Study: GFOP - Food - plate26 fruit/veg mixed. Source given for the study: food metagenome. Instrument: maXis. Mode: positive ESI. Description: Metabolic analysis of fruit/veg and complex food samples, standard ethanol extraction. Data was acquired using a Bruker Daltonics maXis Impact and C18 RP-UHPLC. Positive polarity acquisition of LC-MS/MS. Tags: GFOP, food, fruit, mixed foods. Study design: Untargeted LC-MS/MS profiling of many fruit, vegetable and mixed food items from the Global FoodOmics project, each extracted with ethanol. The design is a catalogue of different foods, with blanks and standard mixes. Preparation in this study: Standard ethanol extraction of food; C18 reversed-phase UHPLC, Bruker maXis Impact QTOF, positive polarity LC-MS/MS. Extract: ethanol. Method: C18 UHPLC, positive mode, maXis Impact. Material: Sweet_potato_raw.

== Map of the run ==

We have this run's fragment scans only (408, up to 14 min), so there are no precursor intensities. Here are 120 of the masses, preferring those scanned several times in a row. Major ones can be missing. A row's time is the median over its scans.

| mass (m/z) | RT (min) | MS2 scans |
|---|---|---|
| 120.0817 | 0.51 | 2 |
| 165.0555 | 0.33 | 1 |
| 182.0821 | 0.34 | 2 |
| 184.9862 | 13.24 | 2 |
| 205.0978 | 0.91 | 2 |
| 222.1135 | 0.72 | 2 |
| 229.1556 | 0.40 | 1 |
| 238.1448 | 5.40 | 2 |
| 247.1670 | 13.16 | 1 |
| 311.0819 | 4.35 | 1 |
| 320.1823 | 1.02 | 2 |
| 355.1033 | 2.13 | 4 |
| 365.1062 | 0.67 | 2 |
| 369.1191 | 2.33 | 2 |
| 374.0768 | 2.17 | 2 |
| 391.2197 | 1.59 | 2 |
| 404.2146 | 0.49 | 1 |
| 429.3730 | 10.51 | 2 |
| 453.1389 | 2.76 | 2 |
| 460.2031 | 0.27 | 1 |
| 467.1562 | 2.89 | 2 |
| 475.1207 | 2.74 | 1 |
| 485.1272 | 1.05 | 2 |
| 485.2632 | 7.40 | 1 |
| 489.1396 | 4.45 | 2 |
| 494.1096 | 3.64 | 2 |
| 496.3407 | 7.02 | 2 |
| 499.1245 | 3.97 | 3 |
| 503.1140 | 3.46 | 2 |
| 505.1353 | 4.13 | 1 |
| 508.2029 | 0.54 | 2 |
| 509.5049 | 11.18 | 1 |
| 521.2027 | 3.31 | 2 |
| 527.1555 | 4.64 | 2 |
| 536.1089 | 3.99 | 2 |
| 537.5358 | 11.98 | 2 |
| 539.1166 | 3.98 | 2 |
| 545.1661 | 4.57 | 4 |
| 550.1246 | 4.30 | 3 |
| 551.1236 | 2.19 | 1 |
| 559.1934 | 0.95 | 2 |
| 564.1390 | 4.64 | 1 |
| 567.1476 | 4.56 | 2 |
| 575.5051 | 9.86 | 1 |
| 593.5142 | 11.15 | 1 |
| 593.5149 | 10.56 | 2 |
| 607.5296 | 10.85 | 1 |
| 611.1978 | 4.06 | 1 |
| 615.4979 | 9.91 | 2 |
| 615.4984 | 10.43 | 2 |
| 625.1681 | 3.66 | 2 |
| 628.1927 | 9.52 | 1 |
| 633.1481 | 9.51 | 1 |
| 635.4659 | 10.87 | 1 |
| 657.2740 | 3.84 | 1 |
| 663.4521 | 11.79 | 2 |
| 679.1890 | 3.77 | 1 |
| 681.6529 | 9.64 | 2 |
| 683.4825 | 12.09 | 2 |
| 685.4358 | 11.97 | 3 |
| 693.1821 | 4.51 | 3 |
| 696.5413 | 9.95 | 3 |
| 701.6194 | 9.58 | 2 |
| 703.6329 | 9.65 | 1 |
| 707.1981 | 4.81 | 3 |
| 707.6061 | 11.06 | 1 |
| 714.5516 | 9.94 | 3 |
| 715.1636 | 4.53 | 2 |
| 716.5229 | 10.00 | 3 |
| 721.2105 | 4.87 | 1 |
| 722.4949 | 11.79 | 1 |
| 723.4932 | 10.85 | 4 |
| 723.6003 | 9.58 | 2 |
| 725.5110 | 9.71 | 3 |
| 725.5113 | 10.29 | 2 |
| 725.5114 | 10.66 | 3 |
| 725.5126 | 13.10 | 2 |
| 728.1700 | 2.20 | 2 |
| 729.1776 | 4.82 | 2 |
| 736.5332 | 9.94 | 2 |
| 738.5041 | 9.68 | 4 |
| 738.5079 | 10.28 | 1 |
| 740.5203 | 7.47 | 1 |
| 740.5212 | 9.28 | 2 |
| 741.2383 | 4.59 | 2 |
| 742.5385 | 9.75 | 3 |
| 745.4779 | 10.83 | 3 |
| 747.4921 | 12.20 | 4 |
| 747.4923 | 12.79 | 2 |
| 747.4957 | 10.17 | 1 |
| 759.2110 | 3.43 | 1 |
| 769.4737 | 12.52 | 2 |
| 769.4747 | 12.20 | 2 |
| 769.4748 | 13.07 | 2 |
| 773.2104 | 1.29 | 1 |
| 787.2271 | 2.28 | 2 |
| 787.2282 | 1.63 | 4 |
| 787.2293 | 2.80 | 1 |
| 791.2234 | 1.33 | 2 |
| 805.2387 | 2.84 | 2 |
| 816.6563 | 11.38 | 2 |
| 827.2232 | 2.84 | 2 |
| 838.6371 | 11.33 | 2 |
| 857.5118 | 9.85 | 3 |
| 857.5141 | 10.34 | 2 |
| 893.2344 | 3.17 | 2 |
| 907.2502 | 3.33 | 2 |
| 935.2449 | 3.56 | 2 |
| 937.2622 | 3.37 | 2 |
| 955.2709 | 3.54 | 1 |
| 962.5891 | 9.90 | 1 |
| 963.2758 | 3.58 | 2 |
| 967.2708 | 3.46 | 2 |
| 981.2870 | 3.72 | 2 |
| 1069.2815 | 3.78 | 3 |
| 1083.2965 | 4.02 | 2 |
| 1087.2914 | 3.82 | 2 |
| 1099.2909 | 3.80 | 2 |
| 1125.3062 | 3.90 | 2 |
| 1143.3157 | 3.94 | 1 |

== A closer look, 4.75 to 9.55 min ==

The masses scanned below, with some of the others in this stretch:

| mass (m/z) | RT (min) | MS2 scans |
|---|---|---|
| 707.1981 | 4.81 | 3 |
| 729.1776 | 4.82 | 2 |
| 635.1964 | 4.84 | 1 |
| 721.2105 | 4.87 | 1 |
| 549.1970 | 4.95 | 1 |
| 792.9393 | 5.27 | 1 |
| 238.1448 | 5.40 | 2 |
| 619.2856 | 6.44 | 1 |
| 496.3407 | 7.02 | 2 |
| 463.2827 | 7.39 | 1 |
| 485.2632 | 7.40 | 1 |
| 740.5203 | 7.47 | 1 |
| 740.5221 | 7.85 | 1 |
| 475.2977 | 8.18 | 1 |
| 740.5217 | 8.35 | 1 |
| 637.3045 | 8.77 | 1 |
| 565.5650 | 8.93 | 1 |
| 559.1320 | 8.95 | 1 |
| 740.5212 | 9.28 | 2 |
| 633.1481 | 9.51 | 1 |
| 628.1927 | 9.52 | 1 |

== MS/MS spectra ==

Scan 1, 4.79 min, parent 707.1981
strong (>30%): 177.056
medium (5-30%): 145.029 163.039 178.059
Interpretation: The ion is C36H35O15+.
Peaks:
- m/z 177.056 C10H9O3+
- m/z 163.039 C9H7O3+
- m/z 145.029 C9H5O2+

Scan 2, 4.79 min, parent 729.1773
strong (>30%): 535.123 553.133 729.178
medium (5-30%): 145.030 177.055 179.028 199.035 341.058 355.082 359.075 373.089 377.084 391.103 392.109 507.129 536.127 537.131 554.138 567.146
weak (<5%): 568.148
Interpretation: C36H34NaO15+; most likely C36H34O15 as [M+Na]+. No structure assigned. Likely class: Organooxygen compounds. Another ion of the same compound would help confirm this.
Peaks:
- m/z 729.178 C36H34NaO15+ precursor
- m/z 145.030 C9H5O2+

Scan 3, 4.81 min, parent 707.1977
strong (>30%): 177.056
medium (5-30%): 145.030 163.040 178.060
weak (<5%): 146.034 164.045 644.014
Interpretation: Elutes with scan 2, and the two masses fit one molecule, C36H34O15, as [M+Na]+ there and [M+H]+ here. That would make the ion C36H35O15+.
Peaks:
- m/z 177.056 C10H9O3+
- m/z 163.040 C9H7O3+
- m/z 145.030 C9H5O2+

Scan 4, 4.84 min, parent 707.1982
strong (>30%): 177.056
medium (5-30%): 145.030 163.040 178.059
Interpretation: Appears at about the same time as scan 2, and the two masses fit one molecule, C36H34O15, as [M+Na]+ there and [M+H]+ here. The ion is then C36H35O15+.
Peaks:
- m/z 177.056 C10H9O3+
- m/z 163.040 C9H7O3+
- m/z 145.030 C9H5O2+

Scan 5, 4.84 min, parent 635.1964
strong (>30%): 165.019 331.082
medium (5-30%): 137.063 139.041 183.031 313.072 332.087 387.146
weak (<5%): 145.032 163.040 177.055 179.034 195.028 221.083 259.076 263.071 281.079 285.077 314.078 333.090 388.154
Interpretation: Best ion formula, uncertain: C30H35O15+.
Peaks:
- m/z 387.146 C21H23O7+
- m/z 331.082 C17H15O7+
- m/z 313.072 C17H13O6+
- m/z 285.077 C16H13O5+
- m/z 221.083 C12H13O4+
- m/z 183.031 C8H7O5+
- m/z 179.034 C9H7O4+
- m/z 177.055 C10H9O3+
- m/z 165.019 C8H5O4+
- m/z 139.041 C7H7O3+

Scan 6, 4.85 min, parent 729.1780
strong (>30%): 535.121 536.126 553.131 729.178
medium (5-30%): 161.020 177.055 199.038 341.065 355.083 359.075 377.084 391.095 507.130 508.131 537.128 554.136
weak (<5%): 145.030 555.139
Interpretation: C36H34NaO15+; most likely C36H34O15 as [M+Na]+. No structure assigned. Another ion of the same compound would help confirm this.
Peaks:
- m/z 729.178 C36H34NaO15+ precursor
- m/z 145.030 C9H5O2+

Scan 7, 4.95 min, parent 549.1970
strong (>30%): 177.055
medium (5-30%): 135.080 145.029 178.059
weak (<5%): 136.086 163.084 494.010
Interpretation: C27H33O12+; most likely C27H32O12 as [M+H]+. No structure assigned.
Chance of each structure for C27H32O12 [M+H]+:
- COc1cc(C=CC(=O)OCC2OC(Oc3c(OC)cc(C=CCO)cc3OC)C(O)C(O)C2O)ccc1O (in silico) (14%)
- something else (86%)
Peaks:
- m/z 177.055 C10H9O3+
- m/z 145.029 C9H5O2+
- m/z 135.080 C9H11O+

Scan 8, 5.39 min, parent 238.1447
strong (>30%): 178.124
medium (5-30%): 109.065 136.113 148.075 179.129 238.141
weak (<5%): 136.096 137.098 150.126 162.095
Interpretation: C13H20NO3+; most likely C13H19NO3 as [M+H]+. No structure assigned.
Peaks:
- m/z 178.124 C11H16NO+ (loss of C2H4O2)
- m/z 148.075 C9H10NO+ (loss of C4H10O2)
- m/z 137.098 C9H13O+ (loss of C4H7NO2)
- m/z 136.113 C9H14N+ (loss of C4H6O3)
- m/z 136.096 C5H14NO3+ (loss of C8H6)
- m/z 109.065 C7H9O+ (loss of C6H11NO2)

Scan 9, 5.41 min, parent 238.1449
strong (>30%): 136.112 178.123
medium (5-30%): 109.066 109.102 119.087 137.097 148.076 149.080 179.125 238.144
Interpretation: C13H20NO3+; most likely C13H19NO3 as [M+H]+. No structure assigned.
Peaks:
- m/z 238.144 C13H20NO3+ precursor
- m/z 178.123 C11H16NO+ (loss of C2H4O2)
- m/z 148.076 C9H10NO+ (loss of C4H10O2)
- m/z 137.097 C9H13O+ (loss of C4H7NO2)
- m/z 136.112 C9H14N+ (loss of C4H6O3)
- m/z 119.087 C9H11+ (loss of C4H9NO3)
- m/z 109.102 C8H13+ (loss of C5H7NO3)
- m/z 109.066 C7H9O+ (loss of C6H11NO2)

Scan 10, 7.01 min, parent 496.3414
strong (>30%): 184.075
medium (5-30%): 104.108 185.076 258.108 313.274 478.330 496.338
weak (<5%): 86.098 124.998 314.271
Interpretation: [M+H]+ of LPC 16:0, C24H50NO7P (rule-based lipid annotation).
Peaks:
- m/z 496.338 C24H51NO7P+ precursor
- m/z 478.330 C24H49NO6P+ (loss of H2O)
- m/z 313.274 C19H37O3+ (loss of C5H14NO4P)
- m/z 104.108 C5H14NO+
- m/z 86.098 C5H12N+

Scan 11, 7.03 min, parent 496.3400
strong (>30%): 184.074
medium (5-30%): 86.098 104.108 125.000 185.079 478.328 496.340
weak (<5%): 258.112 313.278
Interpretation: LPC 16:0, C24H50NO7P, [M+H]+; lysophosphatidylcholine by its class-specific fragments.
Peaks:
- m/z 496.340 C24H51NO7P+ precursor
- m/z 478.328 C24H49NO6P+ (loss of H2O)
- m/z 184.074 C5H15NO4P+
- m/z 125.000 C2H6O4P+
- m/z 104.108 C5H14NO+
- m/z 86.098 C5H12N+

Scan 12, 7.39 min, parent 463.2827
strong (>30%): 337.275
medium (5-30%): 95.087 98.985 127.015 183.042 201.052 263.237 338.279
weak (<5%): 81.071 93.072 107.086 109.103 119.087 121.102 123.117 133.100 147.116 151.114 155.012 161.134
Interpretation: Tentatively CCCCCC=CCC=CCCCCCCCC(=O)OCC(O)COP(=O)(O)OCC or a related isomer (C23H43O7P, [M+H]+).
Chance of each structure for C23H43O7P [M+H]+:
- CCCCCC=CCC=CCCCCCCCC(=O)OCC(O)COP(=O)(O)OCC (41%)
- CCCCCC=CCC=CCCCCCCCC(=O)OC(CO)COP(=O)(O)OCC (in silico) (5%)
- something else (54%)
Peaks:
- m/z 337.275 C21H37O3+ (loss of C2H7O4P)
- m/z 263.237 C18H31O+
- m/z 201.052 C5H14O6P+
- m/z 183.042 C5H12O5P+
- m/z 127.015 C2H8O4P+
- m/z 109.103 C8H13+
- m/z 98.985 H4O4P+
- m/z 95.087 C7H11+
- m/z 81.071 C6H9+

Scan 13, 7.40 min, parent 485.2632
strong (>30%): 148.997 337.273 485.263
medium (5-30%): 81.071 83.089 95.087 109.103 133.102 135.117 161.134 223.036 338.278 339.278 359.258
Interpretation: Comes out with scan 12, and together they fit one molecule, C23H43O7P, as [M+H]+ there and [M+Na]+ here. Tentatively CCCCCC=CCC=CCCCCCCCC(=O)OCC(O)COP(=O)(O)OCC or a related isomer (C23H43O7P, [M+Na]+).
Chance of each structure for C23H43O7P [M+Na]+:
- CCCCCC=CCC=CCCCCCCCC(=O)OCC(O)COP(=O)(O)OCC (35%)
- CCCCCC=CCC=CCCCCCCCC(=O)OCC(O)COP(=O)(OC)OC (in silico) (7%)
- something else (58%)
Peaks:
- m/z 485.263 C23H43NaO7P+ precursor
- m/z 359.258 C21H36NaO3+ (loss of C2H7O4P)
- m/z 161.134 C12H17+
- m/z 148.997 C2H7NaO4P+
- m/z 133.102 C10H13+
- m/z 109.103 C8H13+
- m/z 95.087 C7H11+
- m/z 81.071 C6H9+

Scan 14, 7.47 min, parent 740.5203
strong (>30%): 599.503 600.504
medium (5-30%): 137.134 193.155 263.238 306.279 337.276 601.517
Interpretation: [M+H]+ of PE 36:4, C41H74NO8P (rule-based lipid annotation). Only the total of carbons and double bonds is known.
Peaks:
- m/z 599.503 C39H67O4+ (loss of C2H8NO4P)
- m/z 337.276 C21H37O3+
- m/z 306.279 C20H36NO+
- m/z 263.238 C18H31O+
- m/z 137.134 C10H17+

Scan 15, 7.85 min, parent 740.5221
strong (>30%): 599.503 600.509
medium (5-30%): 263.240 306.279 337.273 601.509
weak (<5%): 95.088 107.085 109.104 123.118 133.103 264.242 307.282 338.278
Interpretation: [M+H]+ of PE 36:4, C41H74NO8P (rule-based lipid annotation).
Peaks:
- m/z 599.503 C39H67O4+ (loss of C2H8NO4P)
- m/z 337.273 C21H37O3+
- m/z 306.279 C20H36NO+
- m/z 263.240 C18H31O+
- m/z 123.118 C9H15+

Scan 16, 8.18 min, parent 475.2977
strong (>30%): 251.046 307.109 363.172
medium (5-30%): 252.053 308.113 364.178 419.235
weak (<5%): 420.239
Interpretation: Tentatively bis(2,4-ditert-butylphenyl) hydrogen phosphate, CC(C)(C)c1ccc(OP(=O)(O)Oc2ccc(C(C)(C)C)cc2C(C)(C)C)c(C(C)(C)C)c1 (C28H43O4P, [M+H]+).
Chance of each structure for C28H43O4P [M+H]+:
- bis(2,4-ditert-butylphenyl) hydrogen phosphate, CC(C)(C)c1ccc(OP(=O)(O)Oc2ccc(C(C)(C)C)cc2C(C)(C)C)c(C(C)(C)C)c1 (58%)
- something else (42%)
Peaks:
- m/z 419.235 C24H36O4P+ (loss of C4H8)
- m/z 363.172 C20H28O4P+ (loss of C8H16)
- m/z 307.109 C16H20O4P+ (loss of C12H24)
- m/z 251.046 C12H12O4P+

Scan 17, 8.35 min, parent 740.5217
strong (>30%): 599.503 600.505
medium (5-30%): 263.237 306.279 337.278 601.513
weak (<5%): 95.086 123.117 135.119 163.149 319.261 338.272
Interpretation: Fragments are those of a phosphatidylethanolamine. Mass fits PE 36:4, C41H74NO8P, as [M+H]+.
Peaks:
- m/z 600.505 C38H66NO4+ (loss of C3H9O4P)
- m/z 599.503 C39H67O4+ (loss of C2H8NO4P)
- m/z 337.278 C21H37O3+
- m/z 306.279 C20H36NO+
- m/z 263.237 C18H31O+
- m/z 123.117 C9H15+
- m/z 95.086 C7H11+

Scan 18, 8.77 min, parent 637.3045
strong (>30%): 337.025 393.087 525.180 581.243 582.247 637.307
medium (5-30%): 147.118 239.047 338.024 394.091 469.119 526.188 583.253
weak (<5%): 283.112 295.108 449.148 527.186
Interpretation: Best ion formula, uncertain: C33H51O8P2+.
Chance of each structure for C33H50O8P2 [M+H]+:
- CC(C)(C)c1ccc(OP2(=O)OCC3(CO2)COP(=O)(Oc2ccc(C(C)(C)C)cc2C(C)(C)C)OC3)c(C(C)(C)C)c1 (47%)
- something else (53%)
Peaks:
- m/z 637.307 C33H51O8P2+ precursor
- m/z 581.243 C29H43O8P2+ (loss of C4H8)
- m/z 525.180 C25H35O8P2+ (loss of C8H16)
- m/z 469.119 C21H27O8P2+ (loss of C12H24)
- m/z 393.087 C15H23O8P2+
- m/z 147.118 C11H15+

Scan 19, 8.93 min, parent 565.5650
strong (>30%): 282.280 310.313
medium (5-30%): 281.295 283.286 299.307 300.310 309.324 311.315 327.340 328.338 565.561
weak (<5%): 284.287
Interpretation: C36H73N2O2+; most likely C36H72N2O2 as [M+H]+. No structure assigned.
Chance of each structure for C36H72N2O2 [M+H]+:
- N-[2-(hexadecanoylamino)ethyl]octadecanamide, CCCCCCCCCCCCCCCCCC(=O)NCCNC(=O)CCCCCCCCCCCCCCC (52%)
- something else (48%)
Peaks:
- m/z 327.340 C20H43N2O+
- m/z 310.313 C20H40NO+
- m/z 299.307 C18H39N2O+
- m/z 282.280 C18H36NO+
- m/z 281.295 C18H37N2+

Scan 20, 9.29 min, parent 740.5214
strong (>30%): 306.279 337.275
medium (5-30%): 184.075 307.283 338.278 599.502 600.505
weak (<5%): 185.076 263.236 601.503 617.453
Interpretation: The ion is C41H75NO8P+.
Peaks:
- m/z 600.505 C38H66NO4+ (loss of C3H9O4P)
- m/z 337.275 C21H37O3+
- m/z 306.279 C20H36NO+

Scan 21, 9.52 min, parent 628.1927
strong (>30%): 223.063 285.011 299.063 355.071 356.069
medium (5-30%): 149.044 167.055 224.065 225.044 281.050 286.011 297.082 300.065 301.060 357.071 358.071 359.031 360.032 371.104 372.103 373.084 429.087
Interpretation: Likely siloxane background ion.

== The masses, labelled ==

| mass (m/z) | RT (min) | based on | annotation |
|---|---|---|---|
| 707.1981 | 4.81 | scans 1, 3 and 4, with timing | probably [M+H]+ of the molecule that gives 729.1776 (C36H34O15) |
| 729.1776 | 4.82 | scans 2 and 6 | probably C36H34O15 [M+Na]+ |
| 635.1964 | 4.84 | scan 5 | tentatively C30H35O15+ |
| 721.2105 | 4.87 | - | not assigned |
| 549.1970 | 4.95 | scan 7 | probably C27H32O12 [M+H]+ |
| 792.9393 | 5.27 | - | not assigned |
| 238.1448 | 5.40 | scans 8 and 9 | probably C13H19NO3 [M+H]+ |
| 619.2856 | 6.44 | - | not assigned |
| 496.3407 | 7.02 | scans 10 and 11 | LPC 16:0, C24H50NO7P [M+H]+ |
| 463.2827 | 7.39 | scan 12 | tentatively CCCCCC=CCC=CCCCCCCCC(=O)OCC(O)COP(=O)(O)OCC or an isomer, C23H43O7P [M+H]+ |
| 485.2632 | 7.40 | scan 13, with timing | probably [M+Na]+ of the molecule that gives 463.2827 (tentatively CCCCCC=CCC=CCCCCCCCC(=O)OCC(O)COP(=O)(O)OCC or an isomer) |
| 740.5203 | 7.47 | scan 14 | PE 36:4, C41H74NO8P [M+H]+ |
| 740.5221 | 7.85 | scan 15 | PE 36:4, C41H74NO8P [M+H]+ |
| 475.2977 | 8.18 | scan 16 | tentatively bis(2,4-ditert-butylphenyl) hydrogen phosphate, C28H43O4P [M+H]+, usually a lab contaminant |
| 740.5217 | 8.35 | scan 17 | PE 36:4, C41H74NO8P [M+H]+ |
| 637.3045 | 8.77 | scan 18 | tentatively C33H51O8P2+ |
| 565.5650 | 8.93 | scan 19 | probably C36H72N2O2 [M+H]+ |
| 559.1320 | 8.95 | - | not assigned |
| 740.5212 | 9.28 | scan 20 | C41H75NO8P+ |
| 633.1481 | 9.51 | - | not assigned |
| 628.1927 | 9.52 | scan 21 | probably a siloxane background ion |

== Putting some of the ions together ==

- At 4.82 min, 2 masses probably come from one molecule, C36H34O15: 729.1776 [M+Na]+ and 707.1981 [M+H]+.
- At 7.39 min, 2 masses probably come from one molecule, tentatively CCCCCC=CCC=CCCCCCCCC(=O)OCC(O)COP(=O)(O)OCC or an isomer (C23H43O7P): 463.2827 [M+H]+ and 485.2632 [M+Na]+.